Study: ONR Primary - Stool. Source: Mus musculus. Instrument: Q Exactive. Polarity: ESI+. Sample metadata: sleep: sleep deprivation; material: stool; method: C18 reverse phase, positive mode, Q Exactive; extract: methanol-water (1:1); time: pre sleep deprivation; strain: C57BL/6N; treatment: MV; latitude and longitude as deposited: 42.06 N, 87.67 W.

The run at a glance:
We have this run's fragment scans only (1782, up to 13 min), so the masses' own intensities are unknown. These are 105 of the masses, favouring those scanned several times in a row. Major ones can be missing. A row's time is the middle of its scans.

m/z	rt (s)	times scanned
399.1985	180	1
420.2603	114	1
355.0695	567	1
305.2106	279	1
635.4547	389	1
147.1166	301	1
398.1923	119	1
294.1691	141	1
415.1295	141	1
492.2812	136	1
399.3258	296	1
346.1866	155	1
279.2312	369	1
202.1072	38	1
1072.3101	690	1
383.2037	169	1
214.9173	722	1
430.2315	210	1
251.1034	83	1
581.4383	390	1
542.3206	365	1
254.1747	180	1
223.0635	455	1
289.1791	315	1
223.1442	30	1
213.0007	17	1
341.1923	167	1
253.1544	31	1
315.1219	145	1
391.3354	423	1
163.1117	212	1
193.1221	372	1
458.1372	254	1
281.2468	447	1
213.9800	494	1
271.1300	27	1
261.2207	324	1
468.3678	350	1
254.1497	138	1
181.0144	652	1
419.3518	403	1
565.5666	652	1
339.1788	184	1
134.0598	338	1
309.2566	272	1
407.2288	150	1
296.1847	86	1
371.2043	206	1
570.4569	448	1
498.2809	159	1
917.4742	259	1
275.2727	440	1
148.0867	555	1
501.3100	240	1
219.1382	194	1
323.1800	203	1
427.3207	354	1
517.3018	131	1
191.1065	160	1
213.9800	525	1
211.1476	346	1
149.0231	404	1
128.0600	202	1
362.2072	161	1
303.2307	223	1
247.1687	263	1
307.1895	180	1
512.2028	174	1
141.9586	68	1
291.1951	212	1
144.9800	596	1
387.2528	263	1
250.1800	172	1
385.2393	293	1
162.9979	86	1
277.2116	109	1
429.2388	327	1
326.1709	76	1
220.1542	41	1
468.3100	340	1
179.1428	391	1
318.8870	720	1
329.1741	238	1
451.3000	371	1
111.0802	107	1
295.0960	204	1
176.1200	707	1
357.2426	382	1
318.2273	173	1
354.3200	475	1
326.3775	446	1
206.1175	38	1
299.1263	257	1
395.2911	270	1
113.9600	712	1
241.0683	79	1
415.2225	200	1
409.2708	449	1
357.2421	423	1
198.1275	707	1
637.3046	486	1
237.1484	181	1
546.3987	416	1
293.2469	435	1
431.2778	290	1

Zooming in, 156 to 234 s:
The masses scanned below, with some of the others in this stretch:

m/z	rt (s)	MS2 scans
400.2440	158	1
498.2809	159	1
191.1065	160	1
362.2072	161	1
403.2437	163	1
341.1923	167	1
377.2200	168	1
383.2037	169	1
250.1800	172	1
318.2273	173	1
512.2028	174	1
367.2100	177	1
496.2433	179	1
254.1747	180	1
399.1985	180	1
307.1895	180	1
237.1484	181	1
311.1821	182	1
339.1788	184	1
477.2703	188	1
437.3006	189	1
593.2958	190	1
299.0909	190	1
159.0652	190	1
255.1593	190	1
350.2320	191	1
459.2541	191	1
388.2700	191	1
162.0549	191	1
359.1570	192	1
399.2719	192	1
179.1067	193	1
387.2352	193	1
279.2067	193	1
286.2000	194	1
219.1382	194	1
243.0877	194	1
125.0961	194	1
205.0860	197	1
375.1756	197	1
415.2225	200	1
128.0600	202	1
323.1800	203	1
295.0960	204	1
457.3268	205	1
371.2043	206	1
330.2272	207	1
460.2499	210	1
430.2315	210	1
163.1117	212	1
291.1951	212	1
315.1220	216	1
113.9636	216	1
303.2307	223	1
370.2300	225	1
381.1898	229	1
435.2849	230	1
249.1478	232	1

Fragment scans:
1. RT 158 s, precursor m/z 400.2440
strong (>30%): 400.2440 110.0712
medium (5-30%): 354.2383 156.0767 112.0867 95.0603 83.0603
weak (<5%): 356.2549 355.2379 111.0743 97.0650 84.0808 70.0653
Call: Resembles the [M+H]+ spectrum of a known compound (CCCCCC(CC)NC(Cc1cnc[nH]1)C(=O)O, m/z 268.2020); the precursor differs by +C5H8O4. 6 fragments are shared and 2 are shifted. That gives C19H33N3O6 ([M+H]+).
Peaks:
83.0603 = C4H7N2+
95.0603 = C5H7N2+
110.0712 = C5H8N3+
112.0867 = C5H10N3+
156.0767 = C6H10N3O2+
354.2383 = C18H32N3O4+
356.2549 = C18H34N3O4+
400.2440 = C19H34N3O6+ precursor

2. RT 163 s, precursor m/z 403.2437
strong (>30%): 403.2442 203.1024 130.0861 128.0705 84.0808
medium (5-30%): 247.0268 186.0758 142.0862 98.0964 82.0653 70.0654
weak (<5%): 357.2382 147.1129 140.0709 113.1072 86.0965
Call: Level 4: C19H34N2O7 | [M+H]+.
Peaks:
70.0654 = C4H8N+
82.0653 = C5H8N+
84.0808 = C5H10N+
86.0965 = C5H12N+
98.0964 = C6H12N+
128.0705 = C6H10NO2+
130.0861 = C6H12NO2+
142.0862 = C7H12NO2+
147.1129 = C6H15N2O2+
186.0758 = C8H12NO4+
203.1024 = C8H15N2O4+
357.2382 = C18H33N2O5+
403.2442 = C19H35N2O7+ precursor

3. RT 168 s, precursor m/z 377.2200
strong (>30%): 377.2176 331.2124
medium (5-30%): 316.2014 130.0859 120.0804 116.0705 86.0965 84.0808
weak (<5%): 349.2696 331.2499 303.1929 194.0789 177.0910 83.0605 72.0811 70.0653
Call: By mass alone: 120.0804 C8H10N+, 116.0705 C5H10NO2+, 86.0965 C5H12N+, 84.0808 C5H10N+, 72.0811 C4H10N+, 70.0653 C4H8N+.

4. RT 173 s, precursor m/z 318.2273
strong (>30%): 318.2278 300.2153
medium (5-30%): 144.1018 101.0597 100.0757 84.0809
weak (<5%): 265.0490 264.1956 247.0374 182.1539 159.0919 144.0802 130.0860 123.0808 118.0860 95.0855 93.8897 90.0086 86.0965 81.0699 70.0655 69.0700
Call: Ion C16H32NO5+, likely [M+H]+ of C16H31NO5; structure open. Confidence 0.92.
Peaks:
69.0700 = C5H9+
70.0655 = C4H8N+
81.0699 = C6H9+
84.0809 = C5H10N+
86.0965 = C5H12N+
95.0855 = C7H11+
100.0757 = C5H10NO+
101.0597 = C5H9O2+
118.0860 = C5H12NO2+
123.0808 = C8H11O+
130.0860 = C6H12NO2+
144.0802 = C10H10N+
144.1018 = C7H14NO2+
182.1539 = C11H20NO+
264.1956 = C16H26NO2+
300.2153 = C16H30NO4+
318.2278 = C16H32NO5+ precursor

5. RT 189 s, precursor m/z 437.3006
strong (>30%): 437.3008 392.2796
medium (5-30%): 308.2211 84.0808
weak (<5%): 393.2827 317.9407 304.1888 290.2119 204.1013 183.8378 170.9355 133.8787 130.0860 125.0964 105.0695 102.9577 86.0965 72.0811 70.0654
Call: Mass differences fit CH3NO to 392.2796. Candidate ion formulas, none certain: C24H41N2O5+, score 0.88. Assuming C24H41N2O5+: fragments: 392.2796 C23H38NO4+, 308.2211 C18H30NO3+, 290.2119 C18H28NO2+, 204.1013 C12H14NO2+, 130.0860 C6H12NO2+, 86.0965 C5H12N+, 84.0808 C5H10N+, 72.0811 C4H10N+, 70.0654 C4H8N+.

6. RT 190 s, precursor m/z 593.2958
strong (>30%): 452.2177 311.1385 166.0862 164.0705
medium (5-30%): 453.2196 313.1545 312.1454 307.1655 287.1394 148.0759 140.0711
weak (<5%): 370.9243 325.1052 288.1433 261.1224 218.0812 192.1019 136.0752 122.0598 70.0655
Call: Ion C32H41N4O7+, likely [M+H]+ of C32H40N4O7; structure open. Confidence 0.88.
Peaks:
140.0711 = C7H10NO2+
148.0759 = C9H10NO+
164.0705 = C9H10NO2+
166.0862 = C9H12NO2+
287.1394 = C16H19N2O3+
307.1655 = C16H23N2O4+
311.1385 = C18H19N2O3+
312.1454 = C15H22NO6+
313.1545 = C18H21N2O3+
452.2177 = C25H30N3O5+

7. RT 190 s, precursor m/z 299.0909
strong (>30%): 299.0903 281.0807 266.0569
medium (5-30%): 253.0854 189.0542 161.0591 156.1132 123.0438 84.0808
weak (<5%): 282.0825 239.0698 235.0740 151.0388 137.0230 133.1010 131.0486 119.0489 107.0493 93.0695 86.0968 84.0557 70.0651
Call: Mass differences fit H2O to 281.0807, CH2O2 to 253.0854. By mass alone: 156.1132 C7H14N3O+, 123.0438 C7H7O2+, 84.0808 C5H10N+, 84.0557 C3H6N3+.

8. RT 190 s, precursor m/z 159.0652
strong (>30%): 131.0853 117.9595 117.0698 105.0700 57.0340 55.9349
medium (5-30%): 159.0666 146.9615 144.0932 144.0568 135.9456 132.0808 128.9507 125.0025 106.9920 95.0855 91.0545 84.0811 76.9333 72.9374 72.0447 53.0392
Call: By mass alone: 105.0700 C8H9+, 91.0545 C7H7+, 57.0340 C3H5O+, 53.0392 C4H5+.

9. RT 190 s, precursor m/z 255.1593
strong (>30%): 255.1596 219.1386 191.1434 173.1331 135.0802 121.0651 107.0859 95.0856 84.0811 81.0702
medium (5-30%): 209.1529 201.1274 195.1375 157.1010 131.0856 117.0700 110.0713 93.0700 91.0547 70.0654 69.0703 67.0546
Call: Mass differences fit 2 H2O to 219.1386, CH2O2 to 209.1529, 3 H2O to 201.1274, CH2O2 + H2O to 191.1434. By mass alone: 135.0802 C9H11O+, 121.0651 C8H9O+, 110.0713 C5H8N3+, 107.0859 C8H11+, 95.0856 C7H11+, 93.0700 C7H9+, 91.0547 C7H7+, 84.0811 C5H10N+, 81.0702 C6H9+, 70.0654 C4H8N+, 69.0703 C5H9+, 67.0546 C5H7+.

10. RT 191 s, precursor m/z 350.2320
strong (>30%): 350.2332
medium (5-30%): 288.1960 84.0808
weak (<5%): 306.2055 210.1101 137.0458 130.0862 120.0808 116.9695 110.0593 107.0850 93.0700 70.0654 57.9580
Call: Best ion formula, uncertain: C20H32NO4+. Confidence 0.76.
Peaks:
70.0654 = C4H8N+
84.0808 = C5H10N+
93.0700 = C7H9+
107.0850 = C8H11+
110.0593 = C6H8NO+
120.0808 = C8H10N+
130.0862 = C6H12NO2+
288.1960 = C18H26NO2+
306.2055 = C18H28NO3+
350.2332 = C20H32NO4+ precursor

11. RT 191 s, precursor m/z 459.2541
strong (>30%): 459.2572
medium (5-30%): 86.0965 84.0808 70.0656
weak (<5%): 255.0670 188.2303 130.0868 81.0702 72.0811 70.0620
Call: Best ion formula, uncertain: C28H32FN4O+. A better scan would help confirm this. Confidence 0.69.
Peaks:
70.0656 = C4H8N+
72.0811 = C4H10N+
81.0702 = C6H9+
84.0808 = C5H10N+
86.0965 = C5H12N+
459.2572 = C28H32FN4O+ precursor
Candidates for C28H31FN4O [M+H]+, with the chance of each:
CCC(c1nc2ccc(C#CC3CN(C4CCC4)C3)cc2n1-c1c(F)cccc1C=O)N(C)C 19%
none of these 81%

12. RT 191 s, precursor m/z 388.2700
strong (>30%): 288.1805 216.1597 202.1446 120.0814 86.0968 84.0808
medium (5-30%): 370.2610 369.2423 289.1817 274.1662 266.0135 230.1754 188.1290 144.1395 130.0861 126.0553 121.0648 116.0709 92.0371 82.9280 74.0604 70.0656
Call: Best ion formula, uncertain: C20H38NO6+. A better scan would help confirm this. Confidence 0.71.
Peaks:
70.0656 = C4H8N+
74.0604 = C3H8NO+
84.0808 = C5H10N+
86.0968 = C5H12N+
116.0709 = C5H10NO2+
120.0814 = C8H10N+
121.0648 = C8H9O+
126.0553 = C6H8NO2+
130.0861 = C6H12NO2+
202.1446 = C10H20NO3+
216.1597 = C11H22NO3+
230.1754 = C12H24NO3+
288.1805 = C14H26NO5+

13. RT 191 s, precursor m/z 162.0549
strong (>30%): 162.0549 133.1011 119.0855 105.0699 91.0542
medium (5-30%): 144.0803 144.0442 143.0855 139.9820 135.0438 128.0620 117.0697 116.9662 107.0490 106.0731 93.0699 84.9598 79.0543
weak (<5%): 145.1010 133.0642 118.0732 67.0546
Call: Ion C9H8NO2+, likely [M+H]+ of C9H7NO2; structure open.

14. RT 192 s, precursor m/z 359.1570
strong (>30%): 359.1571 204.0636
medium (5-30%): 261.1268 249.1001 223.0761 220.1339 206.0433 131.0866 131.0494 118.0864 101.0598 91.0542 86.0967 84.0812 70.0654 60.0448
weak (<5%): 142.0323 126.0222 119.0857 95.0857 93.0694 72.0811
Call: Best ion formula, uncertain: C17H24N2NaO5+. A better scan would help confirm this. Confidence 0.74.
Peaks:
60.0448 = C2H6NO+
70.0654 = C4H8N+
72.0811 = C4H10N+
84.0812 = C5H10N+
86.0967 = C5H12N+
91.0542 = C7H7+
93.0694 = C7H9+
95.0857 = C7H11+
101.0598 = C5H9O2+
118.0864 = C5H12NO2+
119.0857 = C9H11+
131.0494 = C9H7O+
204.0636 = C9H11NNaO3+
220.1339 = C13H18NO2+
223.0761 = C15H11O2+
359.1571 = C17H24N2NaO5+ precursor

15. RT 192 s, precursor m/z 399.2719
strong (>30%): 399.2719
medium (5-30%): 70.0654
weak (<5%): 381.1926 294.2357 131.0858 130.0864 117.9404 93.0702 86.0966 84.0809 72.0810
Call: By mass alone: 131.0858 C10H11+, 130.0864 C6H12NO2+, 93.0702 C7H9+, 86.0966 C5H12N+, 84.0809 C5H10N+, 72.0810 C4H10N+, 70.0654 C4H8N+.

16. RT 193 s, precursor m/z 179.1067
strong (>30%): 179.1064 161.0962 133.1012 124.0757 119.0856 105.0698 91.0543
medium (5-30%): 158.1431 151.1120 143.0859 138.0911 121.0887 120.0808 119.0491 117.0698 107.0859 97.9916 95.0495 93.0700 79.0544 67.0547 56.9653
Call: Mass differences fit H2O to 161.0962, 2 H2O to 143.0859, CH2O2 to 133.1012, C2H4O2 to 119.0856. By mass alone: 151.1120 C10H15O+, 138.0911 C8H12NO+, 133.1012 C10H13+, 124.0757 C7H10NO+, 120.0808 C8H10N+, 119.0856 C9H11+, 117.0698 C9H9+, 107.0859 C8H11+, 105.0698 C8H9+, 95.0495 C6H7O+, 93.0700 C7H9+, 91.0543 C7H7+, 79.0544 C6H7+, 67.0547 C5H7+.

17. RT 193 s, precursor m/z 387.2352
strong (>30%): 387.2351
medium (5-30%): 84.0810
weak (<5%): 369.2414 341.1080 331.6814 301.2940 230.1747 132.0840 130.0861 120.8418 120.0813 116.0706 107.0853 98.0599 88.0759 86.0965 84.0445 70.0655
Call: By mass alone: 130.0861 C6H12NO2+, 120.0813 C8H10N+, 116.0706 C5H10NO2+, 107.0853 C8H11+, 98.0599 C5H8NO+, 88.0759 C4H10NO+, 86.0965 C5H12N+, 84.0810 C5H10N+, 84.0445 C4H6NO+, 70.0655 C4H8N+.

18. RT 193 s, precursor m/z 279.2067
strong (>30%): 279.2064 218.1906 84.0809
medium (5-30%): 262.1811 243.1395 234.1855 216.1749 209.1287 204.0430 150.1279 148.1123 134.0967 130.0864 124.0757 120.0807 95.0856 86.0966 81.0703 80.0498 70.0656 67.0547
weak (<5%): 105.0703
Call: Best ion formula, uncertain: C16H27N2O2+. A better scan would help confirm this. Confidence 0.75.
Peaks:
67.0547 = C5H7+
70.0656 = C4H8N+
80.0498 = C5H6N+
81.0703 = C6H9+
84.0809 = C5H10N+
86.0966 = C5H12N+
95.0856 = C7H11+
105.0703 = C8H9+
120.0807 = C8H10N+
124.0757 = C7H10NO+
130.0864 = C6H12NO2+
134.0967 = C9H12N+
148.1123 = C10H14N+
150.1279 = C10H16N+
209.1287 = C11H17N2O2+
216.1749 = C15H22N+
218.1906 = C15H24N+
234.1855 = C15H24NO+
262.1811 = C16H24NO2+
279.2064 = C16H27N2O2+ precursor

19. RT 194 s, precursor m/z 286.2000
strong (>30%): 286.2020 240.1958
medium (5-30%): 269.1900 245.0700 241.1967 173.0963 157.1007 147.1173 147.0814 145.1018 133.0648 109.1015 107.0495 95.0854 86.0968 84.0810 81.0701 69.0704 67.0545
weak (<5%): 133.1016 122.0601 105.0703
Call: Best ion formula, uncertain: C15H28NO4+. Confidence 0.77.
Peaks:
67.0545 = C5H7+
69.0704 = C5H9+
81.0701 = C6H9+
84.0810 = C5H10N+
86.0968 = C5H12N+
95.0854 = C7H11+
105.0703 = C8H9+
107.0495 = C7H7O+
109.1015 = C8H13+
122.0601 = C7H8NO+
133.0648 = C9H9O+
133.1016 = C10H13+
145.1018 = C11H13+
147.1173 = C11H15+
157.1007 = C12H13+
173.0963 = C12H13O+
240.1958 = C14H26NO2+
286.2020 = C15H28NO4+ precursor

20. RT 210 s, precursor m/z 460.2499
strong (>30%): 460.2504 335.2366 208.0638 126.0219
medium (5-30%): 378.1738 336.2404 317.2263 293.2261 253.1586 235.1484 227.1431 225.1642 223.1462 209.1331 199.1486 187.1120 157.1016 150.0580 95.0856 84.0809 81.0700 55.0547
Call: Best ion formula, uncertain: C26H38NO4S+. Confidence 0.52.
Peaks:
55.0547 = C4H7+
81.0700 = C6H9+
84.0809 = C5H10N+
95.0856 = C7H11+
126.0219 = C2H8NO3S+
150.0580 = C5H12NO2S+
157.1016 = C12H13+
187.1120 = C13H15O+
199.1486 = C15H19+
208.0638 = C7H14NO4S+
209.1331 = C16H17+
225.1642 = C17H21+
227.1431 = C16H19O+
235.1484 = C18H19+
253.1586 = C18H21O+
293.2261 = C22H29+
317.2263 = C24H29+
335.2366 = C24H31O+
378.1738 = C20H28NO4S+
460.2504 = C26H38NO4S+ precursor

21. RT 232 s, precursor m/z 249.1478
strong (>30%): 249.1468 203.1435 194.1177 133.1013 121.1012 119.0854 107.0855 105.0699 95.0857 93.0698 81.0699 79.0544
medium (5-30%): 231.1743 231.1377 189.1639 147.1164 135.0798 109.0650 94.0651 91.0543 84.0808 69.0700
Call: Mass differences fit H2O to 231.1377, CH2O2 to 203.1435. By mass alone: 147.1164 C11H15+, 133.1013 C10H13+, 121.1012 C9H13+, 119.0854 C9H11+, 109.0650 C7H9O+, 107.0855 C8H11+, 105.0699 C8H9+, 95.0857 C7H11+, 93.0698 C7H9+, 91.0543 C7H7+, 84.0808 C5H10N+, 81.0699 C6H9+, 79.0544 C6H7+, 69.0700 C5H9+.

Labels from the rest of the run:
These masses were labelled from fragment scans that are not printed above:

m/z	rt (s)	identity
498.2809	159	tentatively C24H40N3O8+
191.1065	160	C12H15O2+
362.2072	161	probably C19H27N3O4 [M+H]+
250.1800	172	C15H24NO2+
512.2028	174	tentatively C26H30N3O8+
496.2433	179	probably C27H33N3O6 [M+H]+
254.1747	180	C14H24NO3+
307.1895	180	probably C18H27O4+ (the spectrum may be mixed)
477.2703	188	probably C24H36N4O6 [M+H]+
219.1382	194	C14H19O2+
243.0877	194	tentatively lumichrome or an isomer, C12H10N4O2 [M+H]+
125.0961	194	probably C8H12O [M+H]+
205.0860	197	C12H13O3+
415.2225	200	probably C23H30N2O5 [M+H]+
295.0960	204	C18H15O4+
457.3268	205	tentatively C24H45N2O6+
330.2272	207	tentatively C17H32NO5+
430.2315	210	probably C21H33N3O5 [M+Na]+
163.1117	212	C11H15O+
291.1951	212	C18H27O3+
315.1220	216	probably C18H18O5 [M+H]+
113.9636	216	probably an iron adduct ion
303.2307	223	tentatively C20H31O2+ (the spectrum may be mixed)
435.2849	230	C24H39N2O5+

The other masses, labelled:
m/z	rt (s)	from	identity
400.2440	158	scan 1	probably C19H33N3O6 [M+H]+
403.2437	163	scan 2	probably C19H34N2O7 [M+H]+
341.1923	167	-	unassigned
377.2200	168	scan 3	unassigned
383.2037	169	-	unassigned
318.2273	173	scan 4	probably C16H31NO5 [M+H]+
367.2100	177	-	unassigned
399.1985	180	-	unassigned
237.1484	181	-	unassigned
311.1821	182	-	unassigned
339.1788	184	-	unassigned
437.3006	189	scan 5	unassigned
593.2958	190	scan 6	probably C32H40N4O7 [M+H]+
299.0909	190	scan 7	unassigned
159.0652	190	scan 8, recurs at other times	unassigned (perhaps background, or a peak's tail)
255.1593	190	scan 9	unassigned
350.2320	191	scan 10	tentatively C20H32NO4+
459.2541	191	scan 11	tentatively C28H32FN4O+
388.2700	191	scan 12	tentatively C20H38NO6+
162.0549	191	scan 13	probably C9H7NO2 [M+H]+
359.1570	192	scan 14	tentatively C17H24N2NaO5+
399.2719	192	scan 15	unassigned
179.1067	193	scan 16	unassigned
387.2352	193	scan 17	unassigned
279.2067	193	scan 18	tentatively C16H27N2O2+
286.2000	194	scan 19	tentatively C15H28NO4+
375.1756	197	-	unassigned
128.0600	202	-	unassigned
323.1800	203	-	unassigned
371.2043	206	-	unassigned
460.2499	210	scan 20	tentatively C26H38NO4S+
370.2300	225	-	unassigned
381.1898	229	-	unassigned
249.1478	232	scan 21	unassigned